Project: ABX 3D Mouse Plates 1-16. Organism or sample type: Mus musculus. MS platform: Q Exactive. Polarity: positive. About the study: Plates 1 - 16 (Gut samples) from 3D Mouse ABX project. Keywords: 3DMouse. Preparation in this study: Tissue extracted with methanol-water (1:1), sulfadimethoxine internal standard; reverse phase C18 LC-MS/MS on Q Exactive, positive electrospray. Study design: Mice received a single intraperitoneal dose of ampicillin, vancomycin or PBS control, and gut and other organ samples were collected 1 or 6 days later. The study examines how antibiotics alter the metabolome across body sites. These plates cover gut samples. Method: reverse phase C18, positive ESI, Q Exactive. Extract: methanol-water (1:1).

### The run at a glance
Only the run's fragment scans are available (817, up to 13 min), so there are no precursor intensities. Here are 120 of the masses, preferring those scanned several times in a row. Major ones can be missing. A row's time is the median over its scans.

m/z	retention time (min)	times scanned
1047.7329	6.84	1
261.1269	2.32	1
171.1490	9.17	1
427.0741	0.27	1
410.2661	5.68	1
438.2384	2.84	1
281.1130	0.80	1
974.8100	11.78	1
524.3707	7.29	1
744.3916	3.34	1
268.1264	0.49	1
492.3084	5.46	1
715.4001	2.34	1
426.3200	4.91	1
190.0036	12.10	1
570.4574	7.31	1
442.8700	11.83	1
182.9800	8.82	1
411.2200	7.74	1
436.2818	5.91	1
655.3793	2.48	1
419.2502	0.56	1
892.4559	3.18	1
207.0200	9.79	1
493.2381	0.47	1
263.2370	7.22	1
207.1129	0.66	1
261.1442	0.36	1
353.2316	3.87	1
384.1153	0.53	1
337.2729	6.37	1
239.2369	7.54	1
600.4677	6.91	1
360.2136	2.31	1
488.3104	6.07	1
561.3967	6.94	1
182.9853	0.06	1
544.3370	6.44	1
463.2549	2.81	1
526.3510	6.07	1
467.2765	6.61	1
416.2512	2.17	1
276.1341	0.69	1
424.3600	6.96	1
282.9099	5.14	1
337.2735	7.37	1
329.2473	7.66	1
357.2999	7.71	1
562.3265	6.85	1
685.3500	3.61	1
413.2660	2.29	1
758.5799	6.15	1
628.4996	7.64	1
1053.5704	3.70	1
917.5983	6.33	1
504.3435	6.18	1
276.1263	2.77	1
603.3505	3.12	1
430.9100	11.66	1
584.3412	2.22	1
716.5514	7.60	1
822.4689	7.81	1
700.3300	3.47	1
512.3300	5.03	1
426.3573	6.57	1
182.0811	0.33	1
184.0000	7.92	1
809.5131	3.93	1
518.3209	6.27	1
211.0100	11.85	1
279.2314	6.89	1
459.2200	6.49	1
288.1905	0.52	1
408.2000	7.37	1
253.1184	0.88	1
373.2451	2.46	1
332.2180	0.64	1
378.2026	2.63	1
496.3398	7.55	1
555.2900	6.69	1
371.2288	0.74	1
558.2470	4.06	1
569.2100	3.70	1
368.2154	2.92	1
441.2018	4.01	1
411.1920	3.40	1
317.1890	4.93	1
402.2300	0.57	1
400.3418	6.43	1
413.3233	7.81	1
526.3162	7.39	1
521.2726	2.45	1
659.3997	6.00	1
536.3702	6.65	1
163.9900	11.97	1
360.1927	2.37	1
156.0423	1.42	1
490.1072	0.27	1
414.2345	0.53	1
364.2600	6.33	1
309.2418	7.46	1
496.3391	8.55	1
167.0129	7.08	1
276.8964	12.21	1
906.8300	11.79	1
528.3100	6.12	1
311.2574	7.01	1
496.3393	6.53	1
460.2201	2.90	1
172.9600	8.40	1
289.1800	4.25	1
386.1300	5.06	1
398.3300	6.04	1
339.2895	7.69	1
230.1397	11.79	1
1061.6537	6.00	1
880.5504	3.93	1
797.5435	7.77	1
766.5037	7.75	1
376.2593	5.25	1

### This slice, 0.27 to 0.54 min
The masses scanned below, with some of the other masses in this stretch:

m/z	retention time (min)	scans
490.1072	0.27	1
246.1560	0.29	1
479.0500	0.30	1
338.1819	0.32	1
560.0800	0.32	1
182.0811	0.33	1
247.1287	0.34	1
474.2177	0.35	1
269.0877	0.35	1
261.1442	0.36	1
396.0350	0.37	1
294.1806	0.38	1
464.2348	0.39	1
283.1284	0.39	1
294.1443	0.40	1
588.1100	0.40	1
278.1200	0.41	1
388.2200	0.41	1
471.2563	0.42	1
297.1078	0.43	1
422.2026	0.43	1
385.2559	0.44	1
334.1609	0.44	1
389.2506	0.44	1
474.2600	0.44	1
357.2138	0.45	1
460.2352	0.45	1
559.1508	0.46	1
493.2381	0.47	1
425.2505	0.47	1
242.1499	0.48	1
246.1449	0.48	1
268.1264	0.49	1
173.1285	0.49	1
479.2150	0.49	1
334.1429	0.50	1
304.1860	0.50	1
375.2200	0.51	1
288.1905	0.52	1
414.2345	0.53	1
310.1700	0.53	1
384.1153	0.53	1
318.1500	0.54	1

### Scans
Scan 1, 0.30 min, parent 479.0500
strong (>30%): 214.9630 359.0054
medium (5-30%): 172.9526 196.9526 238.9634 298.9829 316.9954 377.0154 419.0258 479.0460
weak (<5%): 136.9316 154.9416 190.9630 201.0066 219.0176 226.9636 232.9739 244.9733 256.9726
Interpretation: Reads as inorganic or metal-containing ion. A better scan would help confirm this. Estimated probability 0.78.

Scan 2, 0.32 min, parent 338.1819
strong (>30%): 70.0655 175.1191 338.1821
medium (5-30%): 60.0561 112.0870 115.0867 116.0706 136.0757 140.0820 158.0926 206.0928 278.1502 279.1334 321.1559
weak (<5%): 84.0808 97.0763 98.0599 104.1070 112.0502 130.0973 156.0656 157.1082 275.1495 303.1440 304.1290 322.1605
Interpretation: [M+H]+ of C15H23N5O4; a weak lead is Arginyltyrosine, N=C(N)NCCCC(N)C(=O)NC(Cc1ccc(O)cc1)C(=O)O or something close to it. Estimated probability 0.51. Class: Carboxylic acids and derivatives.
Fragment ions: 70.0655 C4H8N+; 84.0808 C5H10N+; 112.0870 C5H10N3+; 115.0867 C5H11N2O+; 116.0706 C5H10NO2+; 130.0973 C5H12N3O+; 136.0757 C8H10NO+; 140.0820 C6H10N3O+; 157.1082 C6H13N4O+; 158.0926 C6H12N3O2+; 175.1191 C6H15N4O2+; 206.0928 C10H12N3O2+; 278.1502 C14H20N3O3+ (loss of CH4N2O); 279.1334 C14H19N2O4+ (loss of CH5N3); 321.1559 C15H21N4O4+ (loss of NH3); 338.1821 C15H24N5O4+ precursor
Candidates for C15H23N5O4 [M+H]+, with the chance of each: Arginyltyrosine, N=C(N)NCCCC(N)C(=O)NC(Cc1ccc(O)cc1)C(=O)O, p=0.25; Kyotorphin, N=C(N)NCCCC(NC(=O)C(N)Cc1ccc(O)cc1)C(=O)O, p=0.10; something else, p=0.65

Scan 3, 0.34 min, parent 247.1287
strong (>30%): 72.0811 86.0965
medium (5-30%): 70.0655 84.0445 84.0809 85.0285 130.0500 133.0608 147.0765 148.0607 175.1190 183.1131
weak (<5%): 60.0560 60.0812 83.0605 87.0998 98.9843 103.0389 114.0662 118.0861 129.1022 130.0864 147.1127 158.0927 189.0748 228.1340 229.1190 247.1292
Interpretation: Ion C10H19N2O5+, likely [M+H]+ of C10H18N2O5; structure open. Estimated probability 0.96. Class: Carboxylic acids and derivatives.
Fragment ions: 70.0655 C4H8N+; 72.0811 C4H10N+; 84.0445 C4H6NO+; 84.0809 C5H10N+; 85.0285 C4H5O2+; 86.0965 C5H12N+; 129.1022 C6H13N2O+; 130.0500 C5H8NO3+; 133.0608 C4H9N2O3+; 147.0765 C5H11N2O3+; 148.0607 C5H10NO4+ (loss of C5H9NO); 183.1131 C9H15N2O2+ (loss of CH2O2 + H2O); 247.1292 C10H19N2O5+ precursor
Candidates for C10H18N2O5 [M+H]+, with the chance of each: Ile-Asp, CCC(C)C(N)C(=O)NC(CC(=O)O)C(=O)O, p=0.13; Leu-Asp, CC(C)CC(N)C(=O)NC(CC(=O)O)C(=O)O, p=0.11; Asp-Ile, CCC(C)C(NC(=O)C(N)CC(=O)O)C(=O)O, p=0.07; something else, p=0.69

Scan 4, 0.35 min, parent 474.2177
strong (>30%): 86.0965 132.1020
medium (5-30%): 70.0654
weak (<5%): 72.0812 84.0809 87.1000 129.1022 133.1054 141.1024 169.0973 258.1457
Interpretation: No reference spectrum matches. Candidate ion formulas, none certain: C31H28N3O2+ 0.17. Low-mass fragments fit 132.1020 C6H14NO2+, 86.0965 C5H12N+, 70.0654 C4H8N+.

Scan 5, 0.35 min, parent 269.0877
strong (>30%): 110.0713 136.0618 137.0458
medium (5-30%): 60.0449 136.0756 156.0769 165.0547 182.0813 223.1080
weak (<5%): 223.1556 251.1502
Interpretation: Likely Inosine, O=c1nc[nH]c2c1ncn2C1OC(CO)C(O)C1O (C10H12N4O5, [M+H]+). Estimated probability 0.83. Class: Purine nucleosides.
Fragment ions: 60.0449 C2H6NO+; 110.0713 C5H8N3+; 136.0756 C8H10NO+; 137.0458 C5H5N4O+ (*n1cnc2c(=O)nc[nH]c21); 156.0769 C6H10N3O2+; 182.0813 C9H12NO3+ (loss of CHN3O2)
Candidates for C10H12N4O5 [M+H]+, with the chance of each: Inosine, O=c1nc[nH]c2c1ncn2C1OC(CO)C(O)C1O, p=0.83; something else, p=0.17

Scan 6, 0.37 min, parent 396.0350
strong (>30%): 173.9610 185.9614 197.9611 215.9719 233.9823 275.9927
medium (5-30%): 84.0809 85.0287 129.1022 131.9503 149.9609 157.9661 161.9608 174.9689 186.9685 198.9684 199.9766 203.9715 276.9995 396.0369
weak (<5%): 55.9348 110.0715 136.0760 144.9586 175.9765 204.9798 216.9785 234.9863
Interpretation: Reads as inorganic or metal-containing ion. Estimated probability 0.80.

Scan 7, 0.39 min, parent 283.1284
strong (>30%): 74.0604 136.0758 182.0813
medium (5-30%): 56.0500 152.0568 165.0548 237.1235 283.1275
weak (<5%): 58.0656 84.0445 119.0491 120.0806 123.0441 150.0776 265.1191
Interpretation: [M+H]+ of C13H18N2O5; probably Thr-Tyr, CC(O)C(N)C(=O)NC(Cc1ccc(O)cc1)C(=O)O or a near isomer. Estimated probability 0.76. Class: Carboxylic acids and derivatives.
Fragment ions: 56.0500 C3H6N+; 74.0604 C3H8NO+; 84.0445 C4H6NO+; 136.0758 C8H10NO+; 165.0548 C9H9O3+; 182.0813 C9H12NO3+; 237.1235 C12H17N2O3+ (loss of CH2O2); 283.1275 C13H19N2O5+ precursor

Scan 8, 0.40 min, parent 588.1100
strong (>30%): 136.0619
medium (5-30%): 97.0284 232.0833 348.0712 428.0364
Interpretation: [M+H]+ of C17H27N5O14P2; probably CCOC1OC(COP(=O)(O)OP(=O)(O)OCC2OC(n3cnc4c(N)ncnc43)C(O)C2O)C(O)C1O or a near isomer. Estimated probability 0.70. Class: Purine nucleotides.
Fragment ions: 97.0284 C5H5O2+; 136.0619 C5H6N5+; 232.0833 C10H10N5O2+

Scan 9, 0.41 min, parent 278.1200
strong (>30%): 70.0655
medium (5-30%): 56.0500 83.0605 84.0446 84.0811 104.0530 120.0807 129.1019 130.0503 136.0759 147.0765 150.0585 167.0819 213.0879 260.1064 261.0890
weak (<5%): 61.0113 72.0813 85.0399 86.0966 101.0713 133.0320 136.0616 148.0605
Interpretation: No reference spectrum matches. Candidate ion formulas, none certain: C15H20NO2S+ 0.15. Low-mass fragments fit 136.0759 C8H10NO+, 120.0807 C8H10N+, 84.0811 C5H10N+, 84.0446 C4H6NO+, 70.0655 C4H8N+, 56.0500 C3H6N+.

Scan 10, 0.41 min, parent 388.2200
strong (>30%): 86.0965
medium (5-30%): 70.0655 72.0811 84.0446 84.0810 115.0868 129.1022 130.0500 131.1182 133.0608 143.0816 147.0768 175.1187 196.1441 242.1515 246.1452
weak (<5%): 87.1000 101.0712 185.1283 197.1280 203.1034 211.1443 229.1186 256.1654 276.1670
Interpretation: [M+H]+ of C16H29N5O6; a weak lead is Gln-Leu-Gln, CC(C)CC(NC(=O)C(N)CCC(N)=O)C(=O)NC(CCC(N)=O)C(=O)O or something close to it. Estimated probability 0.51. Class: Polypeptides.
Fragment ions: 70.0655 C4H8N+; 72.0811 C4H10N+; 84.0446 C4H6NO+; 84.0810 C5H10N+; 86.0965 C5H12N+; 115.0868 C5H11N2O+; 129.1022 C6H13N2O+; 130.0500 C5H8NO3+; 131.1182 C6H15N2O+; 133.0608 C4H9N2O3+; 143.0816 C6H11N2O2+; 147.0768 C5H11N2O3+; 175.1187 C6H15N4O2+; 196.1441 C10H18N3O+; 203.1034 C8H15N2O4+; 211.1443 C11H19N2O2+; 246.1452 C10H20N3O4+; 256.1654 C12H22N3O3+; 276.1670 C10H22N5O4+
Candidates for C16H29N5O6 [M+H]+, with the chance of each: Gln-Leu-Gln, CC(C)CC(NC(=O)C(N)CCC(N)=O)C(=O)NC(CCC(N)=O)C(=O)O, p=0.14; something else, p=0.86

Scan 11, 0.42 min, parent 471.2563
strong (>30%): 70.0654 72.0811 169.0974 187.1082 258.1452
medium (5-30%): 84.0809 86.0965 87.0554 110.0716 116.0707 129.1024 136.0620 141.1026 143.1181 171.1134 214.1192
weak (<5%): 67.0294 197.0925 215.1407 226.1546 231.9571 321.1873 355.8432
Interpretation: Ion C20H35N6O7+, likely [M+H]+ of C20H34N6O7; structure open. Estimated probability 0.87. Class: Polypeptides.
Fragment ions: 70.0654 C4H8N+; 72.0811 C4H10N+; 84.0809 C5H10N+; 86.0965 C5H12N+; 87.0554 C3H7N2O+; 110.0716 C5H8N3+; 116.0707 C5H10NO2+; 129.1024 C6H13N2O+; 136.0620 C5H6N5+; 141.1026 C7H13N2O+; 143.1181 C7H15N2O+; 169.0974 C8H13N2O2+; 171.1134 C8H15N2O2+; 187.1082 C8H15N2O3+; 197.0925 C9H13N2O3+; 214.1192 C9H16N3O3+; 226.1546 C11H20N3O2+; 258.1452 C11H20N3O4+; 321.1873 C11H25N6O5+

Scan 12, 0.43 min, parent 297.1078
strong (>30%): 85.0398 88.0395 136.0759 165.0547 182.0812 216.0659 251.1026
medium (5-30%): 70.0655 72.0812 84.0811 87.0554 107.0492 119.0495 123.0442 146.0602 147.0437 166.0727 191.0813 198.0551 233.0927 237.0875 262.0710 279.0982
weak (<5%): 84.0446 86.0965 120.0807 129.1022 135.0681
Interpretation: [M+H]+ of C13H16N2O6; probably Aspartyltyrosine, NC(CC(=O)O)C(=O)NC(Cc1ccc(O)cc1)C(=O)O or a near isomer. Estimated probability 0.72. Class: Carboxylic acids and derivatives.
Fragment ions: 70.0655 C4H8N+; 72.0812 C4H10N+; 84.0446 C4H6NO+; 84.0811 C5H10N+; 85.0398 C3H5N2O+; 86.0965 C5H12N+; 87.0554 C3H7N2O+; 88.0395 C3H6NO2+; 107.0492 C7H7O+; 119.0495 C8H7O+; 120.0807 C8H10N+; 123.0442 C7H7O2+; 129.1022 C6H13N2O+; 136.0759 C8H10NO+; 146.0602 C9H8NO+; 147.0437 C9H7O2+; 165.0547 C9H9O3+; 182.0812 C9H12NO3+; 191.0813 C10H11N2O2+; 198.0551 C12H8NO2+; 216.0659 C12H10NO3+; 233.0927 C12H13N2O3+ (loss of CH2O2 + H2O); 237.0875 C11H13N2O4+ (loss of C2H4O2); 251.1026 C12H15N2O4+ (loss of CH2O2); 262.0710 C13H12NO5+ (loss of H2O + NH3); 279.0982 C13H15N2O5+ (loss of H2O)

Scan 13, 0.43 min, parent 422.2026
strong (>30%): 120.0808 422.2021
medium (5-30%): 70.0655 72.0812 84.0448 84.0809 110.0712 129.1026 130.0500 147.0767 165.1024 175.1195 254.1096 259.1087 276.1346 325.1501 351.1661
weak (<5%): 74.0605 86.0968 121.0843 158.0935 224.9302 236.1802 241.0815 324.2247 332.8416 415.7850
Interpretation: [M+H]+ of C19H27N5O6; probably Phe-Gln-Gln, NC(=O)CCC(NC(=O)C(CCC(N)=O)NC(=O)C(N)Cc1ccccc1)C(=O)O or a near isomer. Estimated probability 0.75. Class: Polypeptides.
Fragment ions: 70.0655 C4H8N+; 72.0812 C4H10N+; 84.0448 C4H6NO+; 84.0809 C5H10N+; 86.0968 C5H12N+; 110.0712 C5H8N3+; 120.0808 C8H10N+; 129.1026 C6H13N2O+; 130.0500 C5H8NO3+; 147.0767 C5H11N2O3+; 165.1024 C9H13N2O+; 175.1195 C6H15N4O2+; 241.0815 C10H13N2O5+; 254.1096 C6H16N5O6+; 259.1087 C14H15N2O3+; 276.1346 C14H18N3O3+; 325.1501 C14H21N4O5+ (loss of C5H7NO); 351.1661 C16H23N4O5+ (loss of C3H5NO); 422.2021 C19H28N5O6+ precursor

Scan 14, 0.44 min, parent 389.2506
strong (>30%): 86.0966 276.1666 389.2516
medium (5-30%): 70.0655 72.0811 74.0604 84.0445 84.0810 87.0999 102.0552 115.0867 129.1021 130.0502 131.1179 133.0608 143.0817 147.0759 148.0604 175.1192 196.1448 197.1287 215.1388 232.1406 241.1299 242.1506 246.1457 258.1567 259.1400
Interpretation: Ion formula probably C16H33N6O5+. Estimated probability 0.62.
Fragment ions: 70.0655 C4H8N+; 72.0811 C4H10N+; 74.0604 C3H8NO+; 84.0445 C4H6NO+; 84.0810 C5H10N+; 86.0966 C5H12N+; 102.0552 C4H8NO2+; 115.0867 C5H11N2O+; 129.1021 C6H13N2O+; 130.0502 C5H8NO3+; 131.1179 C6H15N2O+; 133.0608 C4H9N2O3+; 143.0817 C6H11N2O2+; 147.0759 C5H11N2O3+; 148.0604 C5H10NO4+; 175.1192 C6H15N4O2+; 196.1448 C10H18N3O+; 197.1287 C10H17N2O2+; 215.1388 C10H19N2O3+; 232.1406 C8H18N5O3+; 241.1299 C10H17N4O3+; 242.1506 C11H20N3O3+; 246.1457 C10H20N3O4+; 258.1567 C10H20N5O3+; 259.1400 C10H19N4O4+; 276.1666 C10H22N5O4+; 389.2516 C16H33N6O5+ precursor

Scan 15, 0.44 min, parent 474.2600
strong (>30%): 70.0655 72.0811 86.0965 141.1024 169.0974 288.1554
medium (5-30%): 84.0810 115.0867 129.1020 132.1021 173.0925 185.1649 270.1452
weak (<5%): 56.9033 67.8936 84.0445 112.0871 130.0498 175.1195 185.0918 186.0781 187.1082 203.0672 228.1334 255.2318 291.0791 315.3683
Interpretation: Ion C25H36N3O6+, likely [M+H]+ of C25H35N3O6; structure open. A better scan would help confirm this. Estimated probability 0.71.
Fragment ions: 70.0655 C4H8N+; 72.0811 C4H10N+; 84.0445 C4H6NO+; 84.0810 C5H10N+; 86.0965 C5H12N+; 112.0871 C5H10N3+; 115.0867 C5H11N2O+; 129.1020 C6H13N2O+; 130.0498 C5H8NO3+; 132.1021 C6H14NO2+; 141.1024 C7H13N2O+; 169.0974 C8H13N2O2+; 173.0925 C7H13N2O3+; 185.1649 C10H21N2O+; 228.1334 C10H18N3O3+; 270.1452 C12H20N3O4+; 288.1554 C12H22N3O5+
Candidates for C25H35N3O6 [M+H]+, with the chance of each: CC(C)N(CC(O)COc1ccc(CC(N)=O)cc1)CC(O)COc1ccc(CC(N)=O)cc1, p=0.28; something else, p=0.72

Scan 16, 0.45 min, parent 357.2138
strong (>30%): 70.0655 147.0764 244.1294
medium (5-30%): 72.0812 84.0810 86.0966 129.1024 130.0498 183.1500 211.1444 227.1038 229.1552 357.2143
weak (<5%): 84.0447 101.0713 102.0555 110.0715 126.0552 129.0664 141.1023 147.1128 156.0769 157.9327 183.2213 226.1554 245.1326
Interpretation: Ion C16H29N4O5+, likely [M+H]+ of C16H28N4O5; structure open. Estimated probability 0.99.
Fragment ions: 70.0655 C4H8N+; 72.0812 C4H10N+; 84.0447 C4H6NO+; 84.0810 C5H10N+; 86.0966 C5H12N+; 110.0715 C5H8N3+; 129.1024 C6H13N2O+; 130.0498 C5H8NO3+; 147.0764 C5H11N2O3+; 183.1500 C10H19N2O+; 211.1444 C11H19N2O2+; 229.1552 C11H21N2O3+; 244.1294 C10H18N3O4+; 357.2143 C16H29N4O5+ precursor
Candidates for C16H28N4O5 [M+H]+, with the chance of each: Leu-Pro-Gln, CC(C)CC(N)C(=O)N1CCCC1C(=O)NC(CCC(N)=O)C(=O)O, p=0.24; Ile-Pro-Gln, CCC(C)C(N)C(=O)N1CCCC1C(=O)NC(CCC(N)=O)C(=O)O, p=0.15; something else, p=0.61

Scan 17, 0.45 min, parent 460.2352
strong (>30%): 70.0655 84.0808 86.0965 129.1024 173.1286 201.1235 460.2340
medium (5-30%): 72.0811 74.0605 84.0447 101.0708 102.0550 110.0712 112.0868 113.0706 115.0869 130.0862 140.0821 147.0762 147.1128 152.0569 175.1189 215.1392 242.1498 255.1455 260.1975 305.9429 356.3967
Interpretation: Ion formula probably C20H32N6NaO5+. What was isolated is the M+1 isotope of that ion. Estimated probability 0.52.

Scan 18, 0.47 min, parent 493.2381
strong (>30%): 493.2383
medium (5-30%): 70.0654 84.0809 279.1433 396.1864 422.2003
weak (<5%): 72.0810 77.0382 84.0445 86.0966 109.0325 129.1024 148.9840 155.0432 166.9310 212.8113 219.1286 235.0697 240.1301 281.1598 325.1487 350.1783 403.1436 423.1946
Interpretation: Appears at about the same time as scan 11, and together they fit one molecule, C20H34N6O7, as [M+H]+ there and [M+Na]+ here. The ion is then C20H34N6NaO7+.
Fragment ions: 70.0654 C4H8N+; 72.0810 C4H10N+; 77.0382 C6H5+; 84.0445 C4H6NO+; 84.0809 C5H10N+; 86.0966 C5H12N+; 129.1024 C6H13N2O+; 155.0432 C4H8N2NaO3+; 240.1301 C6H18N5O5+; 281.1598 C12H25O7+; 325.1487 C12H22N4NaO5+; 422.2003 C17H29N5NaO6+ (loss of C3H5NO); 493.2383 C20H34N6NaO7+ precursor

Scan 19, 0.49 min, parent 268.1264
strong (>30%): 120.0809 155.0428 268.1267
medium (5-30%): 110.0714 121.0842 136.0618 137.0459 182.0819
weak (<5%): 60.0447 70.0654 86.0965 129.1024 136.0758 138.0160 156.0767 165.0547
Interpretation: Ion C10H19N3NaO4+, likely [M+Na]+ of C10H19N3O4; structure open. Estimated probability 0.82. Class: Carboxylic acids and derivatives.
Fragment ions: 60.0447 C2H6NO+; 110.0714 C5H8N3+; 120.0809 C8H10N+; 136.0758 C8H10NO+; 138.0160 C4H5NNaO3+; 155.0428 C4H8N2NaO3+; 165.0547 C9H9O3+; 182.0819 C9H12NO3+; 268.1267 C10H19N3NaO4+ precursor

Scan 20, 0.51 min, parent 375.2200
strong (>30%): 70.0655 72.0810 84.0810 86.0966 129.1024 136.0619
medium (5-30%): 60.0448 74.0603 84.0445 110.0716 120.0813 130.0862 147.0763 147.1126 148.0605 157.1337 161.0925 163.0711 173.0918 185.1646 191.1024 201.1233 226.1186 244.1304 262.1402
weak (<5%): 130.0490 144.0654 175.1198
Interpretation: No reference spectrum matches. No confident formula. Low-mass fragments fit 173.0918 C7H13N2O3+, 161.0925 C6H13N2O3+, 157.1337 C8H17N2O+, 148.0605 C5H10NO4+, 147.1126 C6H15N2O2+, 147.0763 C5H11N2O3+, 136.0619 C5H6N5+, 130.0862 C6H12NO2+, 129.1024 C6H13N2O+, 120.0813 C8H10N+, 110.0716 C5H8N3+, 86.0966 C5H12N+, 84.0810 C5H10N+, 84.0445 C4H6NO+, 74.0603 C3H8NO+, 72.0810 C4H10N+, 70.0655 C4H8N+, 60.0448 C2H6NO+.

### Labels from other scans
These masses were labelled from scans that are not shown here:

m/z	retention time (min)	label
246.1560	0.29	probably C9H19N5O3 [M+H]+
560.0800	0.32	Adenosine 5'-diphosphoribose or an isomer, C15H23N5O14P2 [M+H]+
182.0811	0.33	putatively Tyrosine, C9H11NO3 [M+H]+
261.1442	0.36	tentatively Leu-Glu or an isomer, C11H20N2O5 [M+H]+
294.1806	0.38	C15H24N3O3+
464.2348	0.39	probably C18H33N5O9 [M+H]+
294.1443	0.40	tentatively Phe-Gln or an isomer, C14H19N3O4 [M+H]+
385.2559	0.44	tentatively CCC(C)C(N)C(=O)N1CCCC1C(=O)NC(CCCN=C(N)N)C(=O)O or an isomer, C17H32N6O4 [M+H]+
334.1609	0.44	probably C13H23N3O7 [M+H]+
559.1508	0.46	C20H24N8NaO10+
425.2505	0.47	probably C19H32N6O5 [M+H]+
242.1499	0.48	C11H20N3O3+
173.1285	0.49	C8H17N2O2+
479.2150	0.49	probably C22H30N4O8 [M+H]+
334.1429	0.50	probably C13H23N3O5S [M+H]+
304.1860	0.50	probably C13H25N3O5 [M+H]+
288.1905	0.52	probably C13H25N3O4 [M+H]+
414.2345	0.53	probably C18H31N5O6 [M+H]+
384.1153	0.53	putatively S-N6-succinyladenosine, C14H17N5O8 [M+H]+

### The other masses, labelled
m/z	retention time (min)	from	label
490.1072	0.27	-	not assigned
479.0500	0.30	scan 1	probably an inorganic or metal-containing ion
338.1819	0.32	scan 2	tentatively Arginyltyrosine or an isomer, C15H23N5O4 [M+H]+
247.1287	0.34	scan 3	probably C10H18N2O5 [M+H]+
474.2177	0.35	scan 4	not assigned
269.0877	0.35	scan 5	likely Inosine, C10H12N4O5 [M+H]+
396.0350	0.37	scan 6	probably an inorganic or metal-containing ion
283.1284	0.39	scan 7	likely Thr-Tyr or an isomer, C13H18N2O5 [M+H]+
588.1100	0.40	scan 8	likely CCOC1OC(COP(=O)(O)OP(=O)(O)OCC2OC(n3cnc4c(N)ncnc43)C(O)C2O)C(O)C1O or an isomer, C17H27N5O14P2 [M+H]+
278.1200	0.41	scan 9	not assigned
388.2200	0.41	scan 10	tentatively Gln-Leu-Gln or an isomer, C16H29N5O6 [M+H]+
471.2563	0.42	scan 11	probably C20H34N6O7 [M+H]+
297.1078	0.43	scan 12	likely Aspartyltyrosine or an isomer, C13H16N2O6 [M+H]+
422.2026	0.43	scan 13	likely Phe-Gln-Gln or an isomer, C19H27N5O6 [M+H]+
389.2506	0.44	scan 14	tentatively C16H33N6O5+
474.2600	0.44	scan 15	probably C25H35N3O6 [M+H]+
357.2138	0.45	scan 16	probably C16H28N4O5 [M+H]+
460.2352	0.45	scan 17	perhaps an isotope peak of C20H32N6NaO5+
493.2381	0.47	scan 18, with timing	probably [M+Na]+ of the molecule that gives 471.2563 (C20H34N6O7)
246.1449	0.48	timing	probably [M+H]+ of the molecule that gives 268.1264 (C10H19N3O4)
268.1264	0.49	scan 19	probably C10H19N3O4 [M+Na]+
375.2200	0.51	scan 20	not assigned
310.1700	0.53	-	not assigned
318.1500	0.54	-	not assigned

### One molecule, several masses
- At 0.42 min, 2 masses probably come from one molecule, C20H34N6O7: 471.2563 [M+H]+ and 493.2381 [M+Na]+.
- At 0.49 min, 2 masses probably come from one molecule, C10H19N3O4: 268.1264 [M+Na]+ and 246.1449 [M+H]+.